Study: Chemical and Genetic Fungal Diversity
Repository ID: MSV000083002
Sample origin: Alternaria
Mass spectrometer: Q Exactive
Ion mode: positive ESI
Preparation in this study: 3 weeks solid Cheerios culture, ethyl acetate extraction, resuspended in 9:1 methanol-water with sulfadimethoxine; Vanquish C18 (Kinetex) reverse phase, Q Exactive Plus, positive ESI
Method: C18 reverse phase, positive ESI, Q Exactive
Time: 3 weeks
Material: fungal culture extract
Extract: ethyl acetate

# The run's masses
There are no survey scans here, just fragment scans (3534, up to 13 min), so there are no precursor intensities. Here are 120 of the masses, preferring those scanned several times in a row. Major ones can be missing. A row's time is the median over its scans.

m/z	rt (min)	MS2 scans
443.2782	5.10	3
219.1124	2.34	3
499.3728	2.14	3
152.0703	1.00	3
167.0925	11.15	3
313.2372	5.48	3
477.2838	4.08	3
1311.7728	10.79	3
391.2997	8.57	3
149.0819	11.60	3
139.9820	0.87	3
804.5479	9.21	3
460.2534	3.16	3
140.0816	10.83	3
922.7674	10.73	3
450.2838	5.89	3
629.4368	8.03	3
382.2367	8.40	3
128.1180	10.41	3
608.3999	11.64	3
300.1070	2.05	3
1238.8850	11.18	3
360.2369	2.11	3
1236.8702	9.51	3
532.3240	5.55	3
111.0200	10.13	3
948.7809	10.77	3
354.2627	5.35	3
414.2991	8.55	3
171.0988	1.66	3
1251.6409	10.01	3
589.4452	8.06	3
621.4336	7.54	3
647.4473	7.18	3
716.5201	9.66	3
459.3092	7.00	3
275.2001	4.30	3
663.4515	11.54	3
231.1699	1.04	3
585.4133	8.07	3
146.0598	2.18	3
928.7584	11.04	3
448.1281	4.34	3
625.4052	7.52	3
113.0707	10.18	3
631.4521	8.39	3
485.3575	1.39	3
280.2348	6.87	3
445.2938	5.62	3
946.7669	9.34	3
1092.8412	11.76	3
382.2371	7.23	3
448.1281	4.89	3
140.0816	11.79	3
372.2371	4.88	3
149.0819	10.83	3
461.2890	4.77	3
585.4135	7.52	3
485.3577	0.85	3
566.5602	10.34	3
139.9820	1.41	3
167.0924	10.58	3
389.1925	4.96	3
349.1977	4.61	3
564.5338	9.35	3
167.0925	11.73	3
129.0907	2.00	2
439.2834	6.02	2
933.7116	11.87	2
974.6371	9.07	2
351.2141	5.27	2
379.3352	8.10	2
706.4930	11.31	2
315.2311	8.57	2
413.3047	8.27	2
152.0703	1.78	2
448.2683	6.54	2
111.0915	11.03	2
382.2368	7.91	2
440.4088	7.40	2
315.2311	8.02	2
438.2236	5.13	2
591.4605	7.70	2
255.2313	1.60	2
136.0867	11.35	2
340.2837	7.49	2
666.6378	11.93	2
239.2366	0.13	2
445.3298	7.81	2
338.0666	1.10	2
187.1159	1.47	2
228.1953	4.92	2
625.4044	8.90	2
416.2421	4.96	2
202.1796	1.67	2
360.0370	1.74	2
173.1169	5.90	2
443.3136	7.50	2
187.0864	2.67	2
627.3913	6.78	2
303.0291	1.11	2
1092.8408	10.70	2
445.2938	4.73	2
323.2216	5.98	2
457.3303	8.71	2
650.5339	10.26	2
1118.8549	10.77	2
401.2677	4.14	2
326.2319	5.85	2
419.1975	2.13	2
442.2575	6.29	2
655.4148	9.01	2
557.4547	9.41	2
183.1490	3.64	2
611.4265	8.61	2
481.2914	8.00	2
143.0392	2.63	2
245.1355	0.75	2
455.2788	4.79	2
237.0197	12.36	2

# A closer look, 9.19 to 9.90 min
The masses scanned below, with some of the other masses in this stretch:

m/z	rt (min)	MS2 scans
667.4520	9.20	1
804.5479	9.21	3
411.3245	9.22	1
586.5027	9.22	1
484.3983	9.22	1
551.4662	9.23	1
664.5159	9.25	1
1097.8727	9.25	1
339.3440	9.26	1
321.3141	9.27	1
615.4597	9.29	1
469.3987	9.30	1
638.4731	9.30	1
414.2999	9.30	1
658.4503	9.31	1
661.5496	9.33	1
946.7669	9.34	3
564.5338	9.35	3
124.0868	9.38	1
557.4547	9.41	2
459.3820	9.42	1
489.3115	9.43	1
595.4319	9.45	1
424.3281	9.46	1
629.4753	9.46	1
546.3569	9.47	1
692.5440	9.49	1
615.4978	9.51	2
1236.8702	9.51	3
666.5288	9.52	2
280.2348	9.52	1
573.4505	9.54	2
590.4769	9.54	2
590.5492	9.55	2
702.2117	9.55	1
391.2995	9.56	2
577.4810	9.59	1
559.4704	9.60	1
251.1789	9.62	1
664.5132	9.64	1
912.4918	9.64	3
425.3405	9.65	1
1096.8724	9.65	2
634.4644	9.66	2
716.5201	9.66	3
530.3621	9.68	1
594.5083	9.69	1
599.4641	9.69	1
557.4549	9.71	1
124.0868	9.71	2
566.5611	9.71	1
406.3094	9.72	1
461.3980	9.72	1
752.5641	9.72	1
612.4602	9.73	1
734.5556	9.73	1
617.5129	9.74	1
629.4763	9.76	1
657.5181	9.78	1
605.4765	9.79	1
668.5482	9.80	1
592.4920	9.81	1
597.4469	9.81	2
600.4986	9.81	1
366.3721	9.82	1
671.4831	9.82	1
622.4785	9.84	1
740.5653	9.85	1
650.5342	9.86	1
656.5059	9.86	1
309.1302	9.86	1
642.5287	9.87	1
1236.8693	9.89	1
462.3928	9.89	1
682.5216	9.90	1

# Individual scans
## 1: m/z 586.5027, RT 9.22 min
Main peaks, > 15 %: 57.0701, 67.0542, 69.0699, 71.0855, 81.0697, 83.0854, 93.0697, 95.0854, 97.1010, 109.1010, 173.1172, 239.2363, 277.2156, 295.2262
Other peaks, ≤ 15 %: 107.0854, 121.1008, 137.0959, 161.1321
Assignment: Likely formula C34H64O6 ([M+NH4]+, ion C34H68NO6+). Likely class: Fatty Acyls.
Peak assignments:
  57.0701 C4H9+
  67.0542 C5H7+
  69.0699 C5H9+
  71.0855 C5H11+
  81.0697 C6H9+
  83.0854 C6H11+
  93.0697 C7H9+
  95.0854 C7H11+
  97.1010 C7H13+
  107.0854 C8H11+
  109.1010 C8H13+
  137.0959 C9H13O+
  161.1321 C12H17+
  173.1172 C9H17O3+
  239.2363 C16H31O+
  277.2156 C18H29O2+
  295.2262 C18H31O3+

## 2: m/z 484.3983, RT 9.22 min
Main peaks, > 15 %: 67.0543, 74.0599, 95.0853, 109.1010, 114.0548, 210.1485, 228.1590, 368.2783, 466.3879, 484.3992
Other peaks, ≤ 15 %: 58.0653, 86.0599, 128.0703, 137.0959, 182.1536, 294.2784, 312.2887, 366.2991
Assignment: Likely formula C28H53NO5 ([M+H]+, ion C28H54NO5+).
Peak assignments:
  58.0653 C3H8N+
  67.0543 C5H7+
  74.0599 C3H8NO+
  86.0599 C4H8NO+
  95.0853 C7H11+
  109.1010 C8H13+
  114.0548 C5H8NO2+
  128.0703 C6H10NO2+
  137.0959 C9H13O+
  182.1536 C11H20NO+
  210.1485 C12H20NO2+
  228.1590 C12H22NO3+
  294.2784 C19H36NO+ (C9H18O4 lost)
  312.2887 C19H38NO2+ (C9H16O3 lost)
  366.2991 C22H40NO3+ (C6H14O2 lost)
  368.2783 C21H38NO4+ (C7H16O lost)
  466.3879 C28H52NO4+ (H2O lost)
  484.3992 C28H54NO5+ precursor

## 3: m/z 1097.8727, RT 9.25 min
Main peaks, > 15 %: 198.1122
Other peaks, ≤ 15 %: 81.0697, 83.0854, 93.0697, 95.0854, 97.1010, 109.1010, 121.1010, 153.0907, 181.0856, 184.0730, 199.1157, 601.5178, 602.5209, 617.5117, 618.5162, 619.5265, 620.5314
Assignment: Small ions: 109.1010 C8H13+, 95.0854 C7H11+, 81.0697 C6H9+.

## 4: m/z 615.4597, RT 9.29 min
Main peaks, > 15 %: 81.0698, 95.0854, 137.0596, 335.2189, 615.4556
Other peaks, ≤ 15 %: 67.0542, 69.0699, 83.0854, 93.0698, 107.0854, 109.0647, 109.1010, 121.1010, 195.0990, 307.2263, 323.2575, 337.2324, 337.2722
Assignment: Tentative composition C36H64NaO6+. Another ion of the same compound would help confirm this.
Peak assignments:
  67.0542 C5H7+
  69.0699 C5H9+
  81.0698 C6H9+
  83.0854 C6H11+
  93.0698 C7H9+
  95.0854 C7H11+
  107.0854 C8H11+
  109.0647 C7H9O+
  109.1010 C8H13+
  137.0596 C8H9O2+
  195.0990 C9H16NaO3+
  307.2263 C19H31O3+
  323.2575 C20H35O3+
  335.2189 C18H32NaO4+
  337.2722 C21H37O3+
  615.4556 C36H64NaO6+ precursor

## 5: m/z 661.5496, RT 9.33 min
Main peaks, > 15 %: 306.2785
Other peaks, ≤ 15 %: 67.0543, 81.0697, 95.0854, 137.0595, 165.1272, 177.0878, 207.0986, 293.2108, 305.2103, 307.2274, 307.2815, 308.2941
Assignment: Tentative composition C40H73N2O5+.
Peak assignments:
  137.0595 C8H9O2+
  305.2103 C19H29O3+
  306.2785 C20H36NO+
  308.2941 C20H38NO+

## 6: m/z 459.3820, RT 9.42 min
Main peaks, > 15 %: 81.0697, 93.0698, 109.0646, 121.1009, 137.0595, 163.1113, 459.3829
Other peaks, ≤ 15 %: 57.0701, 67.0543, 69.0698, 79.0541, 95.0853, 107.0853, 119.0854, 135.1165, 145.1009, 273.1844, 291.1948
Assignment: Composition C30H51O3+; not identified further.
Peak assignments:
  57.0701 C4H9+
  67.0543 C5H7+
  69.0698 C5H9+
  79.0541 C6H7+
  81.0697 C6H9+
  93.0698 C7H9+
  95.0853 C7H11+
  107.0853 C8H11+
  109.0646 C7H9O+
  119.0854 C9H11+
  135.1165 C10H15+
  137.0595 C8H9O2+
  145.1009 C11H13+
  163.1113 C11H15O+
  273.1844 C18H25O2+ (C12H26O lost)
  291.1948 C18H27O3+ (C12H24 lost)
  459.3829 C30H51O3+ precursor

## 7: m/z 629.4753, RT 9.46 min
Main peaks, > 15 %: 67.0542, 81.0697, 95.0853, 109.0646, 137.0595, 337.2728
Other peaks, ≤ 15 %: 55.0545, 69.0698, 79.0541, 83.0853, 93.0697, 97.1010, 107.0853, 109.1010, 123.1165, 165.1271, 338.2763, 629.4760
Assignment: Tentative composition C39H65O6+. Another ion of the same compound would help confirm this.
Peak assignments:
  55.0545 C4H7+
  67.0542 C5H7+
  69.0698 C5H9+
  79.0541 C6H7+
  81.0697 C6H9+
  83.0853 C6H11+
  93.0697 C7H9+
  95.0853 C7H11+
  97.1010 C7H13+
  107.0853 C8H11+
  109.0646 C7H9O+
  109.1010 C8H13+
  123.1165 C9H15+
  137.0595 C8H9O2+
  165.1271 C11H17O+
  337.2728 C21H37O3+
  629.4760 C39H65O6+ precursor

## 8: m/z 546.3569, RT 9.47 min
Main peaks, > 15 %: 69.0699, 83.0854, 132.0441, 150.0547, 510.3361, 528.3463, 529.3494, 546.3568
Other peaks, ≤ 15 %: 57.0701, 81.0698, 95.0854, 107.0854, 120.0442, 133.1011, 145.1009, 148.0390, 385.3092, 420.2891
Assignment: Level 4: C35H48NO4+.
Peak assignments:
  57.0701 C4H9+
  69.0699 C5H9+
  81.0698 C6H9+
  83.0854 C6H11+
  95.0854 C7H11+
  107.0854 C8H11+
  120.0442 C7H6NO+
  132.0441 C8H6NO+
  133.1011 C10H13+
  145.1009 C11H13+
  148.0390 C8H6NO2+
  150.0547 C8H8NO2+
  385.3092 C26H41O2+ (C9H7NO2 lost)
  420.2891 C28H38NO2+ (C7H10O2 lost)
  510.3361 C35H44NO2+ (2 H2O lost)
  528.3463 C35H46NO3+ (H2O lost)
  546.3568 C35H48NO4+ precursor

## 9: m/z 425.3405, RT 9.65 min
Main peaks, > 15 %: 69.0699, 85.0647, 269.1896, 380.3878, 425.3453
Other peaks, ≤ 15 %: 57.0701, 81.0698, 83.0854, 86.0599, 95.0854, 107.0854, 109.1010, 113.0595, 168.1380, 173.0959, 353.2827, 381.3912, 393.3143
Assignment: Composition C29H45O2+; not identified further.

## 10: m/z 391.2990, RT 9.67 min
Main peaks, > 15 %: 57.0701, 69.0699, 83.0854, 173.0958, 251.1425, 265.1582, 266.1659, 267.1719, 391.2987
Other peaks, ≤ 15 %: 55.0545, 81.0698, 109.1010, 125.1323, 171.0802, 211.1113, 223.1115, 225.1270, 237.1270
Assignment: Formula candidates: C28H39O+, score 0.79. Assuming C28H39O+: fragments: 265.1582 C19H21O+, 251.1425 C18H19O+, 225.1270 C16H17O+, 211.1113 C15H15O+, 173.0958 C12H13O+, 171.0802 C12H11O+, 125.1323 C9H17+, 83.0854 C6H11+, 81.0698 C6H9+, 69.0699 C5H9+, 57.0701 C4H9+, 55.0545 C4H7+.

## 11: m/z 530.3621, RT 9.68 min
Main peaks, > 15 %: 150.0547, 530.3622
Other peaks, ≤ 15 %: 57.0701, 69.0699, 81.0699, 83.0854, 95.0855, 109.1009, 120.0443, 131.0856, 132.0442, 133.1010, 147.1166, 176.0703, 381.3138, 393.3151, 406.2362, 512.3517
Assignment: The ion is best explained as C35H48NO3+.
Peak assignments:
  57.0701 C4H9+
  69.0699 C5H9+
  81.0699 C6H9+
  83.0854 C6H11+
  95.0855 C7H11+
  109.1009 C8H13+
  120.0443 C7H6NO+
  131.0856 C10H11+
  132.0442 C8H6NO+
  133.1010 C10H13+
  147.1166 C11H15+
  150.0547 C8H8NO2+
  176.0703 C10H10NO2+
  381.3138 C27H41O+ (C8H7NO2 lost)
  393.3151 C28H41O+ (C7H7NO2 lost)
  406.2362 C26H32NO3+ (C9H16 lost)
  512.3517 C35H46NO2+ (H2O lost)
  530.3622 C35H48NO3+ precursor

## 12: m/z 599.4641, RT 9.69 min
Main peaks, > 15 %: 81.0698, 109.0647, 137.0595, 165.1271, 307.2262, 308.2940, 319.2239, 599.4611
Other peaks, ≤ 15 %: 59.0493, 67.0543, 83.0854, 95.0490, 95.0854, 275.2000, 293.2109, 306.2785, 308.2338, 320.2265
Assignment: Tentative composition C36H64NaO5+.
Peak assignments:
  59.0493 C3H7O+
  67.0543 C5H7+
  81.0698 C6H9+
  83.0854 C6H11+
  95.0490 C6H7O+
  95.0854 C7H11+
  109.0647 C7H9O+
  137.0595 C8H9O2+
  165.1271 C11H17O+
  275.2000 C18H27O2+
  293.2109 C18H29O3+
  307.2262 C19H31O3+
  319.2239 C18H32NaO3+
  599.4611 C36H64NaO5+ precursor

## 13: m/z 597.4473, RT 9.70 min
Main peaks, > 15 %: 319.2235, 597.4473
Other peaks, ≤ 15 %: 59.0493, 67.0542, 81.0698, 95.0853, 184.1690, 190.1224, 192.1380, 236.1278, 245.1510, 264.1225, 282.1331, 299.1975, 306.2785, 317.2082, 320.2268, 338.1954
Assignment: Tentative composition C36H62NaO5+.
Peak assignments:
  59.0493 C3H7O+
  81.0698 C6H9+
  299.1975 C18H28NaO2+
  317.2082 C18H30NaO3+
  319.2235 C18H32NaO3+
  597.4473 C36H62NaO5+ precursor

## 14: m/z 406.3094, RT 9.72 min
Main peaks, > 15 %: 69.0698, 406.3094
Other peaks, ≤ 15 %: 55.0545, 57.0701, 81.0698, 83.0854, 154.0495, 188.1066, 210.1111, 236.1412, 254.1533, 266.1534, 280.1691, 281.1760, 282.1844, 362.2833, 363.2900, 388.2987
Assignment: Tentative composition C28H40NO+. Another ion of the same compound would help confirm this.
Peak assignments:
  55.0545 C4H7+
  57.0701 C4H9+
  69.0698 C5H9+
  81.0698 C6H9+
  83.0854 C6H11+
  188.1066 C12H14NO+
  254.1533 C17H20NO+ (C11H20 lost)
  266.1534 C18H20NO+ (C10H20 lost)
  280.1691 C19H22NO+ (C9H18 lost)
  281.1760 C19H23NO+•
  282.1844 C19H24NO+ (C9H16 lost)
  362.2833 C26H36N+ (C2H4O lost)
  388.2987 C28H38N+ (H2O lost)
  406.3094 C28H40NO+ precursor

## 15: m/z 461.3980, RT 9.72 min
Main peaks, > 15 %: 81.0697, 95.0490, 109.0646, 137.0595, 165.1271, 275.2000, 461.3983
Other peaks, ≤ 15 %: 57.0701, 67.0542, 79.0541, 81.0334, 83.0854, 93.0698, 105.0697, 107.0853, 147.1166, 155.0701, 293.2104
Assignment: Tentative composition C30H53O3+.
Peak assignments:
  57.0701 C4H9+
  67.0542 C5H7+
  79.0541 C6H7+
  81.0334 C5H5O+
  81.0697 C6H9+
  83.0854 C6H11+
  93.0698 C7H9+
  95.0490 C6H7O+
  105.0697 C8H9+
  107.0853 C8H11+
  109.0646 C7H9O+
  137.0595 C8H9O2+
  147.1166 C11H15+
  155.0701 C8H11O3+
  165.1271 C11H17O+
  275.2000 C18H27O2+ (C12H26O lost)
  293.2104 C18H29O3+ (C12H24 lost)
  461.3983 C30H53O3+ precursor

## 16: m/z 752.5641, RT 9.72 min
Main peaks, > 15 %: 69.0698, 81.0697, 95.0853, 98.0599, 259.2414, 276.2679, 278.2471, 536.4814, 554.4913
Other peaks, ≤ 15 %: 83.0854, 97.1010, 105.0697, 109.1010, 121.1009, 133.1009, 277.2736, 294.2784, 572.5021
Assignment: Tentatively the lipid HexCer 37:4;O3 (C43H77NO9, [M+H]+).
Peak assignments:
  69.0698 C5H9+
  81.0697 C6H9+
  83.0854 C6H11+
  95.0853 C7H11+
  97.1010 C7H13+
  98.0599 C5H8NO+
  105.0697 C8H9+
  109.1010 C8H13+
  133.1009 C10H13+
  259.2414 C19H31+
  276.2679 C19H34N+
  278.2471 C18H32NO+
  294.2784 C19H36NO+
  554.4913 C37H64NO2+ (C6H14O7 lost)
  572.5021 C37H66NO3+ (C6H12O6 lost)

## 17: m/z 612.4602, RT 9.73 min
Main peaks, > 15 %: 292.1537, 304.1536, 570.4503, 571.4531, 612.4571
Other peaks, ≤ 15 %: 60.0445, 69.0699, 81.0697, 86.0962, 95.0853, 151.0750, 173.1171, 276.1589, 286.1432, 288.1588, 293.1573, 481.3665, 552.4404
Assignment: Formula candidates: C38H62NO5+, score 0.70. Assuming C38H62NO5+: assigned ions: 570.4503 C36H60NO4+, 552.4404 C36H58NO3+, 481.3665 C32H49O3+, 304.1536 C17H22NO4+, 292.1537 C16H22NO4+, 288.1588 C17H22NO3+, 286.1432 C17H20NO3+, 276.1589 C16H22NO3+, 173.1171 C9H17O3+, 151.0750 C9H11O2+, 95.0853 C7H11+, 81.0697 C6H9+, 69.0699 C5H9+. Losses from the precursor: C2H2O to 570.4503, C2H4O2 to 552.4404.

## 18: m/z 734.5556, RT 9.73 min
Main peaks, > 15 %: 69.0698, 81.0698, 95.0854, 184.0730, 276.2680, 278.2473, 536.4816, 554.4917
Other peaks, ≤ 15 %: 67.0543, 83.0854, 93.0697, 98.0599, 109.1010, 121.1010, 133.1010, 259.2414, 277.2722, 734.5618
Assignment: Appears at about the same time as scan 16, and together they fit one molecule, C43H77NO9, as [M+H]+ there and [M+H-H2O]+ here. Going by this scan only: Losses from the precursor: C6H12O6 to 554.4917. Small ions: 133.1010 C10H13+, 109.1010 C8H13+, 98.0599 C5H8NO+, 95.0854 C7H11+, 93.0697 C7H9+, 83.0854 C6H11+, 81.0698 C6H9+, 69.0698 C5H9+, 67.0543 C5H7+.

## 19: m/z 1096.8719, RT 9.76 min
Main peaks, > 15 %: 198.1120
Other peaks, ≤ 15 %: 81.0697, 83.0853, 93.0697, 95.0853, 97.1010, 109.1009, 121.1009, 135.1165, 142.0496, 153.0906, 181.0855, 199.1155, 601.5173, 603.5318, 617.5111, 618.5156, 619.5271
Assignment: Small ions: 109.1009 C8H13+, 95.0853 C7H11+, 81.0697 C6H9+.

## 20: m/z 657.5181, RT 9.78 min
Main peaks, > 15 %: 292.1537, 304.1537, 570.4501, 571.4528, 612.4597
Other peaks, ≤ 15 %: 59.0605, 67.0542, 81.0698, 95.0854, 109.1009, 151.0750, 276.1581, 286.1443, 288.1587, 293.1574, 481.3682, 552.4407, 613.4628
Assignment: Formula candidates: C40H69N2O5+, score 0.68. Assuming C40H69N2O5+: assigned ions: 612.4597 C38H62NO5+, 570.4501 C36H60NO4+, 552.4407 C36H58NO3+, 481.3682 C32H49O3+, 304.1537 C17H22NO4+, 292.1537 C16H22NO4+, 288.1587 C17H22NO3+, 276.1581 C16H22NO3+, 151.0750 C9H11O2+, 109.1009 C8H13+, 95.0854 C7H11+, 81.0698 C6H9+, 67.0542 C5H7+, 59.0605 C2H7N2+. Losses from the precursor: C2H7N to 612.4597.

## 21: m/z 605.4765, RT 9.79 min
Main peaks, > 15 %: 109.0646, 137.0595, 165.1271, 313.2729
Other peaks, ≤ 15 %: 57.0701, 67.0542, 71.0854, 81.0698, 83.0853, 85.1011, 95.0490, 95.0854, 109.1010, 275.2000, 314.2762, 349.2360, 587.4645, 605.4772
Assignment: Tentative composition C37H65O6+.
Peak assignments:
  57.0701 C4H9+
  67.0542 C5H7+
  71.0854 C5H11+
  81.0698 C6H9+
  83.0853 C6H11+
  85.1011 C6H13+
  95.0490 C6H7O+
  95.0854 C7H11+
  109.0646 C7H9O+
  109.1010 C8H13+
  137.0595 C8H9O2+
  165.1271 C11H17O+
  275.2000 C18H27O2+
  313.2729 C19H37O3+
  349.2360 C21H33O4+
  587.4645 C37H63O5+ (H2O lost)
  605.4772 C37H65O6+ precursor

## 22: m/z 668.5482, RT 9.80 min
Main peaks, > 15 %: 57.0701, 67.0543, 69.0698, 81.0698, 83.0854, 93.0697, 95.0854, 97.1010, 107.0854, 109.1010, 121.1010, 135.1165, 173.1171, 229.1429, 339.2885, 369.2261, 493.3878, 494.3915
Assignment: Small ions: 173.1171 C9H17O3+, 135.1165 C10H15+, 109.1010 C8H13+, 107.0854 C8H11+, 97.1010 C7H13+, 95.0854 C7H11+, 93.0697 C7H9+, 83.0854 C6H11+, 81.0698 C6H9+, 69.0698 C5H9+, 67.0543 C5H7+, 57.0701 C4H9+.

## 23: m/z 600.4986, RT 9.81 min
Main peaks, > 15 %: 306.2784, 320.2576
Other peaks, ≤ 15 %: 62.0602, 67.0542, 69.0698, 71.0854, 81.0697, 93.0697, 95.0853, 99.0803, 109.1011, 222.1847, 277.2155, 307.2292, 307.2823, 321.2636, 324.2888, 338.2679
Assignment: Formula candidates: C38H66NO4+, score 0.56. Assuming C38H66NO4+: assigned product ions: 338.2679 C20H36NO3+, 324.2888 C20H38NO2+, 320.2576 C20H34NO2+, 306.2784 C20H36NO+, 277.2155 C18H29O2+, 222.1847 C14H24NO+, 95.0853 C7H11+, 81.0697 C6H9+.

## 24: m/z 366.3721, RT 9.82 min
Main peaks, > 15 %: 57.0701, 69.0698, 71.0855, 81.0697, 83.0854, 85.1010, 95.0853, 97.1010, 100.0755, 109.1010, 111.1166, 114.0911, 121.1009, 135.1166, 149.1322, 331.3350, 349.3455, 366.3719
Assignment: Likely formula C24H47NO ([M+H]+, ion C24H48NO+). Likely class: Fatty Acyls.
Peak assignments:
  57.0701 C4H9+
  69.0698 C5H9+
  71.0855 C5H11+
  81.0697 C6H9+
  83.0854 C6H11+
  85.1010 C6H13+
  95.0853 C7H11+
  97.1010 C7H13+
  100.0755 C5H10NO+
  109.1010 C8H13+
  111.1166 C8H15+
  114.0911 C6H12NO+
  135.1166 C10H15+
  149.1322 C11H17+
  331.3350 C24H43+ (H2O + NH3 lost)
  349.3455 C24H45O+ (NH3 lost)
  366.3719 C24H48NO+ precursor

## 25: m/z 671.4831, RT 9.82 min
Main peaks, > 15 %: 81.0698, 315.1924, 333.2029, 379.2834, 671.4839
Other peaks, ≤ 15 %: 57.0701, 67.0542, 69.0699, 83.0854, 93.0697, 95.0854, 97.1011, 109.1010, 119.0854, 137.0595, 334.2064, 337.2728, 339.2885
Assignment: Formula candidates: C39H68NaO7+, score 0.14. Small ions: 137.0595 C8H9O2+, 119.0854 C9H11+, 109.1010 C8H13+, 97.1011 C7H13+, 95.0854 C7H11+, 93.0697 C7H9+, 83.0854 C6H11+, 81.0698 C6H9+, 69.0699 C5H9+, 67.0542 C5H7+, 57.0701 C4H9+.

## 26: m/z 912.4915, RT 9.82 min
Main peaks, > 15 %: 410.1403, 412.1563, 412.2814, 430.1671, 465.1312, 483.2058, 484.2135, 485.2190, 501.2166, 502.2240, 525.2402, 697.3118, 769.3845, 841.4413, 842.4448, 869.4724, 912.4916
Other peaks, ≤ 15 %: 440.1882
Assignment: No confident match or formula.

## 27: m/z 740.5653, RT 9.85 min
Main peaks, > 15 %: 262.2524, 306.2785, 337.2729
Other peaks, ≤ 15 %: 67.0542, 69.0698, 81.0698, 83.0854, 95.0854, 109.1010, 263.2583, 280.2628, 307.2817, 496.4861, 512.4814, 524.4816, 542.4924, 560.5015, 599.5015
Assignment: Probably HexCer 36:3;O3, C42H77NO9, as [M+H]+. This scan alone may not settle the call.
Peak assignments:
  67.0542 C5H7+
  69.0698 C5H9+
  81.0698 C6H9+
  83.0854 C6H11+
  95.0854 C7H11+
  109.1010 C8H13+
  262.2524 C18H32N+
  280.2628 C18H34NO+
  306.2785 C20H36NO+
  337.2729 C21H37O3+
  496.4861 C35H62N+
  512.4814 C35H62NO+
  542.4924 C36H64NO2+ (C6H14O7 lost)
  560.5015 C36H66NO3+ (C6H12O6 lost)
  599.5015 C39H67O4+

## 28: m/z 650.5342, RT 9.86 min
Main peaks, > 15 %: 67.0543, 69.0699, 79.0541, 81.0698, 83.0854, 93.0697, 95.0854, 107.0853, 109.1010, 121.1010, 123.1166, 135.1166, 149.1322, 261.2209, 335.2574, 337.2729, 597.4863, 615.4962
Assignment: Tentative composition C39H72NO6+.
Peak assignments:
  67.0543 C5H7+
  69.0699 C5H9+
  79.0541 C6H7+
  81.0698 C6H9+
  83.0854 C6H11+
  93.0697 C7H9+
  95.0854 C7H11+
  107.0853 C8H11+
  109.1010 C8H13+
  123.1166 C9H15+
  135.1166 C10H15+
  149.1322 C11H17+
  261.2209 C18H29O+
  335.2574 C21H35O3+
  337.2729 C21H37O3+
  597.4863 C39H65O4+ (2 H2O + NH3 lost)
  615.4962 C39H67O5+ (H2O + NH3 lost)

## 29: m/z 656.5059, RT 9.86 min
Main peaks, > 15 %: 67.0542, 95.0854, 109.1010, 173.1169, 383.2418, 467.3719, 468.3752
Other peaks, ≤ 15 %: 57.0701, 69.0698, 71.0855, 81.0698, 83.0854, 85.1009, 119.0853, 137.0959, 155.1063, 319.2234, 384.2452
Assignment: Tentative composition C37H70NO8+.
Peak assignments:
  57.0701 C4H9+
  67.0542 C5H7+
  69.0698 C5H9+
  71.0855 C5H11+
  81.0698 C6H9+
  83.0854 C6H11+
  85.1009 C6H13+
  95.0854 C7H11+
  109.1010 C8H13+
  119.0853 C9H11+
  137.0959 C9H13O+
  155.1063 C9H15O2+
  173.1169 C9H17O3+
  383.2418 C21H35O6+
  467.3719 C28H51O5+ (C9H19NO3 lost)

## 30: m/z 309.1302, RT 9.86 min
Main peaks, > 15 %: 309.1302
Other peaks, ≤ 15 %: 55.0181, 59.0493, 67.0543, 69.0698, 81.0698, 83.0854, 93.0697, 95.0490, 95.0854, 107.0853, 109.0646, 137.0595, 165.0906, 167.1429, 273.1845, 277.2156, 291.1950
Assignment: Tentative composition C14H22NaO6+.
Peak assignments:
  55.0181 C3H3O+
  59.0493 C3H7O+
  67.0543 C5H7+
  69.0698 C5H9+
  81.0698 C6H9+
  83.0854 C6H11+
  93.0697 C7H9+
  95.0490 C6H7O+
  95.0854 C7H11+
  107.0853 C8H11+
  109.0646 C7H9O+
  137.0595 C8H9O2+ (C6H13NaO4 lost)
  165.0906 C10H13O2+ (C4H9NaO4 lost)
  167.1429 C11H19O+ (C3H3NaO5 lost)
  309.1302 C14H22NaO6+ precursor

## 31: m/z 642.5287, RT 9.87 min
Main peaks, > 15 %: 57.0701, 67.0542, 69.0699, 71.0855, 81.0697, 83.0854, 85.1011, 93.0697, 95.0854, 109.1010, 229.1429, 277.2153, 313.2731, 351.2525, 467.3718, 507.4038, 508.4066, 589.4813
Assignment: Tentative composition C37H72NO7+.
Peak assignments:
  57.0701 C4H9+
  67.0542 C5H7+
  69.0699 C5H9+
  71.0855 C5H11+
  81.0697 C6H9+
  83.0854 C6H11+
  85.1011 C6H13+
  93.0697 C7H9+
  95.0854 C7H11+
  109.1010 C8H13+
  229.1429 C12H21O4+
  277.2153 C18H29O2+
  313.2731 C19H37O3+
  351.2525 C21H35O4+
  467.3718 C28H51O5+ (C9H21NO2 lost)
  589.4813 C37H65O5+ (2 H2O + NH3 lost)

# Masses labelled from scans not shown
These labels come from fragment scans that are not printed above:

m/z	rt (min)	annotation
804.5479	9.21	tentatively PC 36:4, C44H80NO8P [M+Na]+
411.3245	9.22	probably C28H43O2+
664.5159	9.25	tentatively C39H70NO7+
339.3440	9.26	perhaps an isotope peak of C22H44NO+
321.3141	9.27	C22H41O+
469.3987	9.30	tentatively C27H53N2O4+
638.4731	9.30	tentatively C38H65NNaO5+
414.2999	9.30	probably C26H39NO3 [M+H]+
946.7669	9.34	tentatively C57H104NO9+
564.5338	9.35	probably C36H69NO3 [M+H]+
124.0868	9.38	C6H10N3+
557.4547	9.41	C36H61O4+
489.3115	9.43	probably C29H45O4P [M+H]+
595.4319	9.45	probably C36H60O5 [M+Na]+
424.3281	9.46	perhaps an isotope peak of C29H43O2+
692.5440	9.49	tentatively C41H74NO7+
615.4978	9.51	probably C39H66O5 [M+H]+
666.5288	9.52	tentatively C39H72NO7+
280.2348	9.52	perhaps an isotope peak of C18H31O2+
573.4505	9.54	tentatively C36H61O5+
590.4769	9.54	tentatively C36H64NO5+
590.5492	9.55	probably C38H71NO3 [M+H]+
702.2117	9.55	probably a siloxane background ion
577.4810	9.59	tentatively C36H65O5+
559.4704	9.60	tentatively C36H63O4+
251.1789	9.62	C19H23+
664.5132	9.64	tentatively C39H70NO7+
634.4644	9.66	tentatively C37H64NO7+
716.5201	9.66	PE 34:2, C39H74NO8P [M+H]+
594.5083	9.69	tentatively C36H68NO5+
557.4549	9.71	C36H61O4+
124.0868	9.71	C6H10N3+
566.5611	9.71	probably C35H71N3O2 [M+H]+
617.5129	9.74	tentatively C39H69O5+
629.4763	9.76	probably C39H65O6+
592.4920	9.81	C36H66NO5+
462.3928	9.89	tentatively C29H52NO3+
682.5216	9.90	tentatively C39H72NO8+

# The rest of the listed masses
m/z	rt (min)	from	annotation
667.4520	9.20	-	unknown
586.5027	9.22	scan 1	probably C34H64O6 [M+NH4]+
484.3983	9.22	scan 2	probably C28H53NO5 [M+H]+
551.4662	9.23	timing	probably [M+H-H2O]+ of the molecule that gives 586.5027 (C34H64O6)
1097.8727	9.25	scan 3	unknown
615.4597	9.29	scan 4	tentatively C36H64NaO6+
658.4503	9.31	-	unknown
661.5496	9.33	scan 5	tentatively C40H73N2O5+
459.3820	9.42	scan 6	C30H51O3+
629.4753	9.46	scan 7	tentatively C39H65O6+
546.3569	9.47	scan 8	C35H48NO4+
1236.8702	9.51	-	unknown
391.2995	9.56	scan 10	unknown
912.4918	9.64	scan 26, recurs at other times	unknown (perhaps background, or a peak's tail)
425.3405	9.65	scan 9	probably C29H45O2+
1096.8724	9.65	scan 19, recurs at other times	unknown (perhaps background, or a peak's tail)
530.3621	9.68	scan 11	C35H48NO3+
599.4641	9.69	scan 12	tentatively C36H64NaO5+
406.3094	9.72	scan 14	tentatively C28H40NO+
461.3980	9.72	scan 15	tentatively C30H53O3+
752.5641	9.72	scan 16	tentatively HexCer 37:4;O3, C43H77NO9 [M+H]+
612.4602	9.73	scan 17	unknown
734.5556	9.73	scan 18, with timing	probably [M+H-H2O]+ of the molecule that gives 752.5641 (tentatively HexCer 37:4;O3)
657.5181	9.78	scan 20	unknown
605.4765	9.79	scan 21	tentatively C37H65O6+
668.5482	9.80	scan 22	unknown
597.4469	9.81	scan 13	tentatively C36H62NaO5+
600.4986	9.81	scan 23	unknown
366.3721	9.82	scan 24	probably C24H47NO [M+H]+
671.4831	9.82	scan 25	unknown
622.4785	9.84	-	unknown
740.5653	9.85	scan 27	likely HexCer 36:3;O3, C42H77NO9 [M+H]+
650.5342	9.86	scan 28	tentatively C39H72NO6+
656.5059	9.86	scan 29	tentatively C37H70NO8+
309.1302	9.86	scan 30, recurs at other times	tentatively C14H22NaO6+ (perhaps background, or a peak's tail)
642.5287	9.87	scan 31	tentatively C37H72NO7+
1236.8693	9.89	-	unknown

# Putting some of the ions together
- At 9.22 min, 2 masses probably come from one molecule, C34H64O6: 586.5027 [M+NH4]+ and 551.4662 [M+H-H2O]+.
- At 9.72 min, 2 masses probably come from one molecule, tentatively HexCer 37:4;O3 (C43H77NO9): 752.5641 [M+H]+ and 734.5556 [M+H-H2O]+.